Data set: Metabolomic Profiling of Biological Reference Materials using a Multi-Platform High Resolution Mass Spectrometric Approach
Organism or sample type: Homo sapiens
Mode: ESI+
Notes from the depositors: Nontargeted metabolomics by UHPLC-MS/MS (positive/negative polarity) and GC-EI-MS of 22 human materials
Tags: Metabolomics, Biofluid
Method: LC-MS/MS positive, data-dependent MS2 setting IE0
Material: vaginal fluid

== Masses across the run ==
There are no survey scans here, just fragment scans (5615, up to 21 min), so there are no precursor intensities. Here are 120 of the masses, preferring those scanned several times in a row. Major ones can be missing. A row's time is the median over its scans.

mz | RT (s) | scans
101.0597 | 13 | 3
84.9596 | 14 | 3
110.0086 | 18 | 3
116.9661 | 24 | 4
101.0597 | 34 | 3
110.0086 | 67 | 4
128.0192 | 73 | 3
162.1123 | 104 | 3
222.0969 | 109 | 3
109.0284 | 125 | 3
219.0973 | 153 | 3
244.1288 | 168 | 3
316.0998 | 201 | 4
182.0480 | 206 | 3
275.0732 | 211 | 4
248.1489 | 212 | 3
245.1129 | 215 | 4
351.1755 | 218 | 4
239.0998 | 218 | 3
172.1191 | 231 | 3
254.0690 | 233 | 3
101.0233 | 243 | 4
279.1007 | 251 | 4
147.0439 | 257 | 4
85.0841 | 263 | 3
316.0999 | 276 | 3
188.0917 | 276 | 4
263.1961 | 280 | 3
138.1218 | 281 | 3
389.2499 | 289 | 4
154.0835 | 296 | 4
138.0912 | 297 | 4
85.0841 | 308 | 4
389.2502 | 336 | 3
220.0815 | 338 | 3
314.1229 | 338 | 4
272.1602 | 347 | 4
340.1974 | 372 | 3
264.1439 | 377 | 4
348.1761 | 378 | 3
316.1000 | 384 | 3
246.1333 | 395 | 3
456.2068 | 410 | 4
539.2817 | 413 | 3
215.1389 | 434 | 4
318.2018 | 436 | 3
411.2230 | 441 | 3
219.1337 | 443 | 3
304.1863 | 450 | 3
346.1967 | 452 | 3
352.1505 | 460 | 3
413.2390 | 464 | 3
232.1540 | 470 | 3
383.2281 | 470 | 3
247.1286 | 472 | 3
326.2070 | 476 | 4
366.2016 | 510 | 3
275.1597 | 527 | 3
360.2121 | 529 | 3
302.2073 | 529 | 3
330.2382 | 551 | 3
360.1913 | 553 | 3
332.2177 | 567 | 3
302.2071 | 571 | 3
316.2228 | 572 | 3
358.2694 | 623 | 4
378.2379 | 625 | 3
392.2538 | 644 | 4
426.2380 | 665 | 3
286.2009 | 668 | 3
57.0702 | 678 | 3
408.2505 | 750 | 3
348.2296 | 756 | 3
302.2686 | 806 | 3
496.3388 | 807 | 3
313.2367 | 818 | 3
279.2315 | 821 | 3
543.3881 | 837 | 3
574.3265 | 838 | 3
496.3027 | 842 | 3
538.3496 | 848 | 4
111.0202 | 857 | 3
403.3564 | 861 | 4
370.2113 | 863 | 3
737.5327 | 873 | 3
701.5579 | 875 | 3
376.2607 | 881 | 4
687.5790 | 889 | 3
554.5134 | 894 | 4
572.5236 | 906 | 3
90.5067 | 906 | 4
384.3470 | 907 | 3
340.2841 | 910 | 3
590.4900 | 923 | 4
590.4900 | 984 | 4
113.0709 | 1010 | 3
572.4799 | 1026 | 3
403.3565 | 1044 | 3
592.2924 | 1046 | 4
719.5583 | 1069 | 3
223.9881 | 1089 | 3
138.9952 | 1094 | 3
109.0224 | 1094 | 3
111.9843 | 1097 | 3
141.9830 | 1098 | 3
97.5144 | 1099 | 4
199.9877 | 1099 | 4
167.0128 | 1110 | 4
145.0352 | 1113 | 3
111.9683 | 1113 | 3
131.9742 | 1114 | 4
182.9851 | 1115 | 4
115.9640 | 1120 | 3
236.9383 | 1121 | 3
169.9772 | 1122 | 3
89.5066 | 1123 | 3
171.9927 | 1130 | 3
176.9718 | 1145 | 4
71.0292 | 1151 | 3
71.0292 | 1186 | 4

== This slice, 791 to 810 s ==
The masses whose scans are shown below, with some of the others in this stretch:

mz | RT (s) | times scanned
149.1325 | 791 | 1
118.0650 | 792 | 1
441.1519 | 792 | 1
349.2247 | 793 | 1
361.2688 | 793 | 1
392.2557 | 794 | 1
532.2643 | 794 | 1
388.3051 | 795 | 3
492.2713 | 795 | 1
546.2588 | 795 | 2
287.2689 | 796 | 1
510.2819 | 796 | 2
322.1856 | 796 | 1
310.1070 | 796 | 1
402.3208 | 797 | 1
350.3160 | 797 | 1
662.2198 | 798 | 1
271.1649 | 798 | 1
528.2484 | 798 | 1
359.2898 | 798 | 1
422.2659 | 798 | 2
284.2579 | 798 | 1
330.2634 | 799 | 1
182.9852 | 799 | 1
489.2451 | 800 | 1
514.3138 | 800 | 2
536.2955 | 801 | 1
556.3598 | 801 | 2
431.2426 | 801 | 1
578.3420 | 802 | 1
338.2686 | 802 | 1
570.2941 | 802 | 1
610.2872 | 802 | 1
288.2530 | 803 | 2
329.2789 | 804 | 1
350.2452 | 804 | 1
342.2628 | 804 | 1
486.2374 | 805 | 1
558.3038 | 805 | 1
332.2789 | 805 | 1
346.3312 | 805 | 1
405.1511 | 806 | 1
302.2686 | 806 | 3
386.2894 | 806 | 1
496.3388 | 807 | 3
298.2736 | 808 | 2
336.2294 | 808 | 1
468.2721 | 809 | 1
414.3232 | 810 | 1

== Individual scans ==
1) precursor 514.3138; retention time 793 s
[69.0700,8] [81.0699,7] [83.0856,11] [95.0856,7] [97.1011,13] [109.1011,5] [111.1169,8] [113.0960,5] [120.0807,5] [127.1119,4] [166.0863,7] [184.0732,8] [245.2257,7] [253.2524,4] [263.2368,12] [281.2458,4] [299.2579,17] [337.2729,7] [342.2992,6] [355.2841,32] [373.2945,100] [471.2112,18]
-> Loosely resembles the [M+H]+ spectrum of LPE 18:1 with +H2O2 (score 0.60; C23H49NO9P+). Candidate ion formulas, none certain: C23H49NO9P+ 0.23. Losses from the precursor: C2H8NO4P to 373.2945. Small ions: 166.0863 C9H12NO2+, 120.0807 C8H10N+, 111.1169 C8H15+, 97.1011 C7H13+, 95.0856 C7H11+, 83.0856 C6H11+, 81.0699 C6H9+, 69.0700 C5H9+.

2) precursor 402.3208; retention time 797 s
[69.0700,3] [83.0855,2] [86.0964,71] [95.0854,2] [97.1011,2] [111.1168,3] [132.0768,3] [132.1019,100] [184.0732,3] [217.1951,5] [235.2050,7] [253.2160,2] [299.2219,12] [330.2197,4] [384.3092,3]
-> Level 3: related to the [M+H]+ ion of 3-hydroxyhexadecanoyl leucine, CCCCCCCCCCCCCC(O)CC(=O)NC(CC(C)C)C(=O)O, with +O (+15.9949 Da). So [M+H]+ of C22H43NO5. Likely change: an extra oxygen (hydroxylated or oxidized form). The formula is firmer than the structure.
Peaks:
- 253.2160 = C16H29O2+
- 132.1019 = C6H14NO2+
- 111.1168 = C8H15+
- 97.1011 = C7H13+
- 95.0854 = C7H11+
- 86.0964 = C5H12N+
- 83.0855 = C6H11+
- 69.0700 = C5H9+

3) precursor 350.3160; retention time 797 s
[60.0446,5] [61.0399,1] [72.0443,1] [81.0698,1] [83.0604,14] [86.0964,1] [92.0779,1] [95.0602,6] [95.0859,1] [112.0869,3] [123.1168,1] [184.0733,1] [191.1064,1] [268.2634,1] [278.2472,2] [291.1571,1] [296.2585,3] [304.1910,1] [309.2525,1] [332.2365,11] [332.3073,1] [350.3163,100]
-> Ion C21H40N3O+, likely [M+H]+ of C21H39N3O; structure open.
Peaks:
- 350.3163 = C21H40N3O+ precursor
- 278.2472 = C18H32NO+ (C3H8N2 lost)
- 268.2634 = C17H34NO+ (C4H6N2 lost)
- 112.0869 = C5H10N3+
- 95.0602 = C5H7N2+
- 86.0964 = C5H12N+
- 83.0604 = C4H7N2+
- 72.0443 = C3H6NO+
- 60.0446 = C2H6NO+

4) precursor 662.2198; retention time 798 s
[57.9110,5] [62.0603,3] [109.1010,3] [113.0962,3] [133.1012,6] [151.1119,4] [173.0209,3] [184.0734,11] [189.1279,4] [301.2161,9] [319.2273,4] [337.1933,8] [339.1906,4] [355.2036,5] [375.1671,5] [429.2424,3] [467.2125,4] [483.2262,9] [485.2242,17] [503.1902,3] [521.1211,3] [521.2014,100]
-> Candidate ion formulas, none certain: C33H37NNaO12+ 0.14. Losses from the precursor: C2H8NO4P to 521.2014. Small ions: 133.1012 C10H13+.

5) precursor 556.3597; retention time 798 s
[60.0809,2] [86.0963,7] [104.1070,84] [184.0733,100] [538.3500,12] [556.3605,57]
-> Tentatively the lipid LPC 18:0;O2 (C26H54NO9P, [M+H]+).
Peaks:
- 556.3605 = C26H55NO9P+ precursor
- 538.3500 = C26H53NO8P+ (H2O lost)
- 184.0733 = C5H15NO4P+
- 104.1070 = C5H14NO+
- 86.0963 = C5H12N+

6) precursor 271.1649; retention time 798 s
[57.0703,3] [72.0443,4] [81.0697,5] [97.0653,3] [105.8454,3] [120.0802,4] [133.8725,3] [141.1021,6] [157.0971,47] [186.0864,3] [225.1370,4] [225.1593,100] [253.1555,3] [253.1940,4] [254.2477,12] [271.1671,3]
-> Ion formula C13H23N2O4+; adduct and structure open. Likely class: Carboxylic acids and derivatives.
Peaks:
- 271.1671 = C13H23N2O4+ precursor
- 225.1593 = C12H21N2O2+ (CH2O2 lost)
- 157.0971 = C7H13N2O2+
- 141.1021 = C7H13N2O+
- 120.0802 = C8H10N+
- 81.0697 = C6H9+

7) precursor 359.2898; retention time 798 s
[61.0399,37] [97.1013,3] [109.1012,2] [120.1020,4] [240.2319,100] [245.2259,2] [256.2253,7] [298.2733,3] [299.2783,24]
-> Best ion formula, uncertain: C19H39N2O4+.
Peaks:
- 240.2319 = C15H30NO+

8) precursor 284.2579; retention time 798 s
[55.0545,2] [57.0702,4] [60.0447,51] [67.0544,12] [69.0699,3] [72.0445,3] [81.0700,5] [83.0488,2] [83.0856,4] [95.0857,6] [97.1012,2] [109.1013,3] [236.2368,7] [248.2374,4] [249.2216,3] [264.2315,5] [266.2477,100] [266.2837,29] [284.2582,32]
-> Ion formula C17H34NO2+; adduct and structure open.
Peaks:
- 284.2582 = C17H34NO2+ precursor
- 266.2477 = C17H32NO+ (H2O lost)
- 248.2374 = C17H30N+ (2 H2O lost)
- 236.2368 = C16H30N+ (CH4O2 lost)
- 95.0857 = C7H11+
- 83.0856 = C6H11+
- 81.0700 = C6H9+
- 67.0544 = C5H7+
- 60.0447 = C2H6NO+

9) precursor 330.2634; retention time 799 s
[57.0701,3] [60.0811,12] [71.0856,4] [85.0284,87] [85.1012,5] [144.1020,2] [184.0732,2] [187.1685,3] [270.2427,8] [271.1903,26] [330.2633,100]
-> [M+H]+ of CAR 11:0, C18H35NO4 (rule-based lipid annotation).
Peaks:
- 330.2633 = C18H36NO4+ precursor
- 271.1903 = C15H27O4+ (C3H9N lost)
- 270.2427 = C16H32NO2+ (C2H4O2 lost)
- 85.1012 = C6H13+
- 85.0284 = C4H5O2+
- 71.0856 = C5H11+
- 60.0811 = C3H10N+

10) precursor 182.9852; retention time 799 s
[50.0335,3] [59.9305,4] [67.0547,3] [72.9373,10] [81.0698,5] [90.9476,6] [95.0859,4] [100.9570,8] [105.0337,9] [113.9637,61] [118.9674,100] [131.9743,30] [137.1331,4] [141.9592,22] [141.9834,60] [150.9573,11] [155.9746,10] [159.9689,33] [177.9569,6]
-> Likely inorganic or metal-containing ion.

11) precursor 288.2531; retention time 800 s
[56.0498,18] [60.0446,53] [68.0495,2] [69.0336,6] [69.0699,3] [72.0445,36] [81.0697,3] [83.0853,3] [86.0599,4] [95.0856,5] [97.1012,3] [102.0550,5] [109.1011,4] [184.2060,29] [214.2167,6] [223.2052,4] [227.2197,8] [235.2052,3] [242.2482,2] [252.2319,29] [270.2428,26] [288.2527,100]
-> Ion C16H34NO3+, likely [M+H]+ of C16H33NO3; structure open.
Peaks:
- 288.2527 = C16H34NO3+ precursor
- 270.2428 = C16H32NO2+ (H2O lost)
- 252.2319 = C16H30NO+ (2 H2O lost)
- 242.2482 = C15H32NO+ (CH2O2 lost)
- 235.2052 = C16H27O+ (2 H2O + NH3 lost)
- 223.2052 = C15H27O+
- 214.2167 = C13H28NO+ (C3H6O2 lost)
- 184.2060 = C12H26N+
- 109.1011 = C8H13+
- 102.0550 = C4H8NO2+
- 97.1012 = C7H13+
- 95.0856 = C7H11+
- 86.0599 = C4H8NO+
- 83.0853 = C6H11+
- 81.0697 = C6H9+
- 72.0445 = C3H6NO+
- 69.0699 = C5H9+
- 69.0336 = C4H5O+
- 68.0495 = C4H6N+
- 60.0446 = C2H6NO+
- 56.0498 = C3H6N+
Possible structures for C16H33NO3 [M+H]+ (probability):
- 2-(hydroxymethyl)-5-undecylpyrrolidine-3,4-diol, CCCCCCCCCCCC1NC(CO)C(O)C1O 0.45
- 2-undecylpiperidine-3,4,5-triol, CCCCCCCCCCCC1NCC(O)C(O)C1O 0.18
- 6-decyl-2-(hydroxymethyl)piperidine-3,4-diol, CCCCCCCCCCC1CC(O)C(O)C(CO)N1 0.05
- something else 0.32

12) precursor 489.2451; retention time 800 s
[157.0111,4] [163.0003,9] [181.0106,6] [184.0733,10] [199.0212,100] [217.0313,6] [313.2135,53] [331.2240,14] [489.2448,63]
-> Likely Androsterone glucuronide, CC12CCC3C(CCC4CC(OC5OC(C(=O)O)C(O)C(O)C5O)CCC43C)C1CCC2=O or a close isomer (C25H38O8, [M+Na]+).
Peaks:
- 489.2448 = C25H38NaO8+ precursor
- 331.2240 = C19H32NaO3+
- 313.2135 = C19H30NaO2+
- 217.0313 = C6H10NaO7+
- 199.0212 = C6H8NaO6+
- 181.0106 = C6H6NaO5+
- 163.0003 = C6H4NaO4+

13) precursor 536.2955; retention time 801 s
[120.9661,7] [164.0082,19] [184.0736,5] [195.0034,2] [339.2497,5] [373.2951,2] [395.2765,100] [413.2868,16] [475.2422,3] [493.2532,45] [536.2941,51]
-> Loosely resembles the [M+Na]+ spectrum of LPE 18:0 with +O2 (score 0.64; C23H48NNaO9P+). Candidate ion formulas, none certain: C23H48NNaO9P+ 0.87. If right, neutral C23H48NO9P, [M+Na]+. If C23H48NNaO9P+: fragment formulas: 493.2532 C21H43NaO9P+, 413.2868 C21H42NaO6+, 395.2765 C21H40NaO5+, 339.2497 C18H36NaO4+, 164.0082 C2H8NNaO4P+. Losses from the precursor: C2H8NO4P to 395.2765.

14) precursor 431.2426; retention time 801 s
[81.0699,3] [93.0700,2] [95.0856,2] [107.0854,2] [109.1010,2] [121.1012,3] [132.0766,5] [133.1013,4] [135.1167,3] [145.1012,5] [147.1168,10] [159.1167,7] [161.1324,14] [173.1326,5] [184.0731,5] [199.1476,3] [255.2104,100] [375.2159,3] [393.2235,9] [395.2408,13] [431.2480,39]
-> Likely Androsterone glucuronide, CC12CCC3C(CCC4CC(OC5OC(C(=O)O)C(O)C(O)C5O)CCC43C)C1CCC2=O or a close isomer (C25H38O8, [M+H-2H2O]+). Likely class: Steroids and steroid derivatives.
Peaks:
- 255.2104 = C19H27+
- 173.1326 = C13H17+
- 161.1324 = C12H17+
- 159.1167 = C12H15+
- 147.1168 = C11H15+
- 145.1012 = C11H13+

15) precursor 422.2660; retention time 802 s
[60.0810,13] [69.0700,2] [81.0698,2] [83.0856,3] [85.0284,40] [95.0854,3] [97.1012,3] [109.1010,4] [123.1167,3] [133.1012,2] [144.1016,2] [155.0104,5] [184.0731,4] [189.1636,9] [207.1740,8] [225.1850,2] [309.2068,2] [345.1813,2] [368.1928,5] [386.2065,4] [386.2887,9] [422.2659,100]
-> Candidate ion formulas, none certain: C20H41NO6P+ 0.37. Losses from the precursor: HCl to 386.2887. Small ions: 144.1016 C7H14NO2+, 123.1167 C9H15+, 109.1010 C8H13+, 97.1012 C7H13+, 95.0854 C7H11+, 85.0284 C4H5O2+, 83.0856 C6H11+, 81.0698 C6H9+, 69.0700 C5H9+, 60.0810 C3H10N+. Often a marker: 85.0284 (the acylcarnitine marker); isomers are possible.

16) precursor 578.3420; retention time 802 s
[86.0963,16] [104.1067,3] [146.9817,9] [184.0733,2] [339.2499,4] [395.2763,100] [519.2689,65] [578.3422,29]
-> Appears at about the same time as scan 5, and the two masses fit one molecule, C26H54NO9P, as [M+H]+ there and [M+Na]+ here. Tentatively the lipid LPC 18:0;O2 (C26H54NO9P, [M+Na]+).
Peaks:
- 578.3422 = C26H54NNaO9P+ precursor
- 519.2689 = C23H45NaO9P+ (C3H9N lost)
- 395.2763 = C21H40NaO5+
- 339.2499 = C18H36NaO4+
- 146.9817 = C2H5NaO4P+
- 86.0963 = C5H12N+

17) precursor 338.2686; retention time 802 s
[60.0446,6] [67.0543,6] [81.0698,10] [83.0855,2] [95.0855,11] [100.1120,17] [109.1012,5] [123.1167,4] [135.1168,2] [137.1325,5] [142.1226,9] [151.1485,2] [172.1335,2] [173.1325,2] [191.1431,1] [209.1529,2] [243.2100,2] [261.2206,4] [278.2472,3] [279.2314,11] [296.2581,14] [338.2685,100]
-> Ion formula C20H36NO3+; adduct and structure open.
Peaks:
- 338.2685 = C20H36NO3+ precursor
- 296.2581 = C18H34NO2+ (C2H2O lost)
- 279.2314 = C18H31O2+ (C2H5NO lost)
- 278.2472 = C18H32NO+ (C2H4O2 lost)
- 261.2206 = C18H29O+ (C2H7NO2 lost)
- 243.2100 = C18H27+
- 209.1529 = C13H21O2+
- 191.1431 = C13H19O+
- 173.1325 = C13H17+
- 172.1335 = C9H18NO2+
- 151.1485 = C11H19+
- 142.1226 = C8H16NO+
- 137.1325 = C10H17+
- 135.1168 = C10H15+
- 123.1167 = C9H15+
- 109.1012 = C8H13+
- 100.1120 = C6H14N+
- 95.0855 = C7H11+
- 83.0855 = C6H11+
- 81.0698 = C6H9+
- 67.0543 = C5H7+
- 60.0446 = C2H6NO+

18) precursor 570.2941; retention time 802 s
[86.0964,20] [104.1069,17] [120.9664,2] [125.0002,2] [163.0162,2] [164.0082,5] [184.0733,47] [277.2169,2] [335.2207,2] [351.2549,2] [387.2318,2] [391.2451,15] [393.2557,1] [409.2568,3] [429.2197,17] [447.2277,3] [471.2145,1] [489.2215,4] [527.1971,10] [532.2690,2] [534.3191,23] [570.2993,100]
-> Losses from the precursor: HCl to 534.3191. Small ions: 104.1069 C5H14NO+, 86.0964 C5H12N+. Often a marker: 104.1069 (choline); isomers are possible.

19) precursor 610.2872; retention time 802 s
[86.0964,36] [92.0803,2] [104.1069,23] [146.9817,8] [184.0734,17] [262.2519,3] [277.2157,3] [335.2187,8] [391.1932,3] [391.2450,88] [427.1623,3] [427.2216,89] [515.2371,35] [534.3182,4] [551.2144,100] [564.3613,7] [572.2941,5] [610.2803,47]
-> Candidate ion formulas, none certain: C25H51NNaO10P2+ 0.14. Losses from the precursor: C3H9N to 551.2144. Small ions: 104.1069 C5H14NO+, 86.0964 C5H12N+. Often a marker: 104.1069 (choline); isomers are possible.

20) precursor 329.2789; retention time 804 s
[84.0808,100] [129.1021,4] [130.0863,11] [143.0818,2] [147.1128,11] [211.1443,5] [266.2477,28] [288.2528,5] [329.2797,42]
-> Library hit: Lauroyl Lysine; C18H36N2O3; [M+H]+; CCCCCCCCCCCC(=O)NCCCCC(N)C(=O)O. Chain, branch and double-bond positions are not determined.
Peaks:
- 329.2797 = C18H37N2O3+ precursor
- 266.2477 = C17H32NO+ (CH5NO2 lost)
- 147.1128 = C6H15N2O2+
- 130.0863 = C6H12NO2+
- 129.1021 = C6H13N2O+
- 84.0808 = C5H10N+

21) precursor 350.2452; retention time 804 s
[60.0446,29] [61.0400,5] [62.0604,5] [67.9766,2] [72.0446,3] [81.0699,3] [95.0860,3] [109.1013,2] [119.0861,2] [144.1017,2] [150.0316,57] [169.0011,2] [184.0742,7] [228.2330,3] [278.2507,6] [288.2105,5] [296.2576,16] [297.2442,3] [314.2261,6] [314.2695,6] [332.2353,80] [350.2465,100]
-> Candidate ion formulas, none certain: C17H37NO4P+ 0.33; C22H33NNaO+ 0.08. Losses from the precursor: H2O to 332.2353. Small ions: 62.0604 C2H8NO+, 60.0446 C2H6NO+.

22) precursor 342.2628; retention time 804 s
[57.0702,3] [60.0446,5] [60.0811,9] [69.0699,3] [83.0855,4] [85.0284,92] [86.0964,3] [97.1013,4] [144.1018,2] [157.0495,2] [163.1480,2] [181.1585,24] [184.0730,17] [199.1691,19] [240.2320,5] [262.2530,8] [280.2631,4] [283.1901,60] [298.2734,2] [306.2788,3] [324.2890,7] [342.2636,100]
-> Lipid: CAR 12:1 (C19H35NO4, [M+H]+).
Peaks:
- 342.2636 = C19H36NO4+ precursor
- 283.1901 = C16H27O4+ (C3H9N lost)
- 280.2631 = C18H34NO+ (CH2O3 lost)
- 262.2530 = C18H32N+ (CH4O4 lost)
- 240.2320 = C15H30NO+
- 199.1691 = C12H23O2+
- 181.1585 = C12H21O+
- 97.1013 = C7H13+
- 85.0284 = C4H5O2+
- 60.0811 = C3H10N+
- 60.0446 = C2H6NO+

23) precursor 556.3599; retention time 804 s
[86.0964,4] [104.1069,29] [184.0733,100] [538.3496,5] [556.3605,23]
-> Tentatively the lipid LPC 18:0;O2 (C26H54NO9P, [M+H]+).
Peaks:
- 556.3605 = C26H55NO9P+ precursor
- 538.3496 = C26H53NO8P+ (H2O lost)
- 184.0733 = C5H15NO4P+
- 104.1069 = C5H14NO+

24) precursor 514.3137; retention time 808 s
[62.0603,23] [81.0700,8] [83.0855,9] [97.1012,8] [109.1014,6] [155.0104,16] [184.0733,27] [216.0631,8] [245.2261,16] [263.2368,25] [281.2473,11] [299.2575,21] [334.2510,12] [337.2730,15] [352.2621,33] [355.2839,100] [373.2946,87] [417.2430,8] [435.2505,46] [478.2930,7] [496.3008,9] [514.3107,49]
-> Best ion formula, uncertain: C23H49NO9P+. Another ion of the same compound would help confirm this.
Peaks:
- 514.3107 = C23H49NO9P+ precursor
- 478.2930 = C23H45NO7P+ (2 H2O lost)
- 435.2505 = C21H40O7P+
- 373.2946 = C21H41O5+
- 355.2839 = C21H39O4+
- 352.2621 = C17H39NO4P+
- 337.2730 = C21H37O3+
- 334.2510 = C17H37NO3P+
- 299.2575 = C18H35O3+
- 281.2473 = C18H33O2+
- 263.2368 = C18H31O+
- 245.2261 = C18H29+
- 216.0631 = C5H15NO6P+
- 184.0733 = C5H15NO4P+
- 155.0104 = C3H8O5P+
- 109.1014 = C8H13+
- 97.1012 = C7H13+
- 83.0855 = C6H11+
- 81.0700 = C6H9+
- 62.0603 = C2H8NO+

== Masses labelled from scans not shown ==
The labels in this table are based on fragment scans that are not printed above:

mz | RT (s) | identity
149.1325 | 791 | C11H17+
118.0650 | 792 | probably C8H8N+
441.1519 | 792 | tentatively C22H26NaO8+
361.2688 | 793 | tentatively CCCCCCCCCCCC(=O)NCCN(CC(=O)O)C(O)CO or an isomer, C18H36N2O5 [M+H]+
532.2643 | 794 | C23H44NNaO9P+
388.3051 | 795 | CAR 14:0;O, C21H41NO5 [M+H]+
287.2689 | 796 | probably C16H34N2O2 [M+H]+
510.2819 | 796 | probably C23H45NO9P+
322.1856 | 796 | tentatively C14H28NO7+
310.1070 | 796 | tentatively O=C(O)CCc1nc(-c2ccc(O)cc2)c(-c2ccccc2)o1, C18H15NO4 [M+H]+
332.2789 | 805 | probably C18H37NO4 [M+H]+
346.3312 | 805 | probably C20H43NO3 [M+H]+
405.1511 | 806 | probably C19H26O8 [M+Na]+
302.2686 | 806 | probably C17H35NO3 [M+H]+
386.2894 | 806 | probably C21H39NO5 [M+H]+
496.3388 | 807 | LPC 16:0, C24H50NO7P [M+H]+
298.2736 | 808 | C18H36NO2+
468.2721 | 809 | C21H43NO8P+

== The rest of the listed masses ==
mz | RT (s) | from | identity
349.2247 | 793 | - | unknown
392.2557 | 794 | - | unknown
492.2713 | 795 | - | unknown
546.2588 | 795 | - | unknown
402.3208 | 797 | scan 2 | probably C22H43NO5 [M+H]+
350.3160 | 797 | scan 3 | probably C21H39N3O [M+H]+
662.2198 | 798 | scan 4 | unknown
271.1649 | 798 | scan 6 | C13H23N2O4+
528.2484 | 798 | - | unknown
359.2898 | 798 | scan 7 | tentatively C19H39N2O4+
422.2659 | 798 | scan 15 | unknown
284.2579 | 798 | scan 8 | C17H34NO2+
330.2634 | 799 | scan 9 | CAR 11:0, C18H35NO4 [M+H]+
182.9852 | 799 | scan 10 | probably an inorganic or metal-containing ion
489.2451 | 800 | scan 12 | likely Androsterone glucuronide or an isomer, C25H38O8 [M+Na]+
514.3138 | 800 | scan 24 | tentatively C23H49NO9P+
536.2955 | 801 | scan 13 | unknown
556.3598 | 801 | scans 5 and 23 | tentatively LPC 18:0;O2, C26H54NO9P [M+H]+
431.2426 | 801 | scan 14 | likely Androsterone glucuronide or an isomer, C25H38O8 [M+H-2H2O]+
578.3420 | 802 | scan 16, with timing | probably [M+Na]+ of the molecule that gives 556.3598 (tentatively LPC 18:0;O2)
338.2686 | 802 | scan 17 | C20H36NO3+
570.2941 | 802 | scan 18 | unknown
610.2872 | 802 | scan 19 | unknown
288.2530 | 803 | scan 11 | probably C16H33NO3 [M+H]+
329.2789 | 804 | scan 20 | putatively Lauroyl Lysine or an isomer, C18H36N2O3 [M+H]+
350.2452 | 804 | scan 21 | unknown
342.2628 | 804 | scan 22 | CAR 12:1, C19H35NO4 [M+H]+
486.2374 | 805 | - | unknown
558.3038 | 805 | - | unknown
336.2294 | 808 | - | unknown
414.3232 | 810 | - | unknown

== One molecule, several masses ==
- At 801 s, 2 masses probably come from one molecule, tentatively LPC 18:0;O2 (C26H54NO9P): 556.3598 [M+H]+ and 578.3420 [M+Na]+.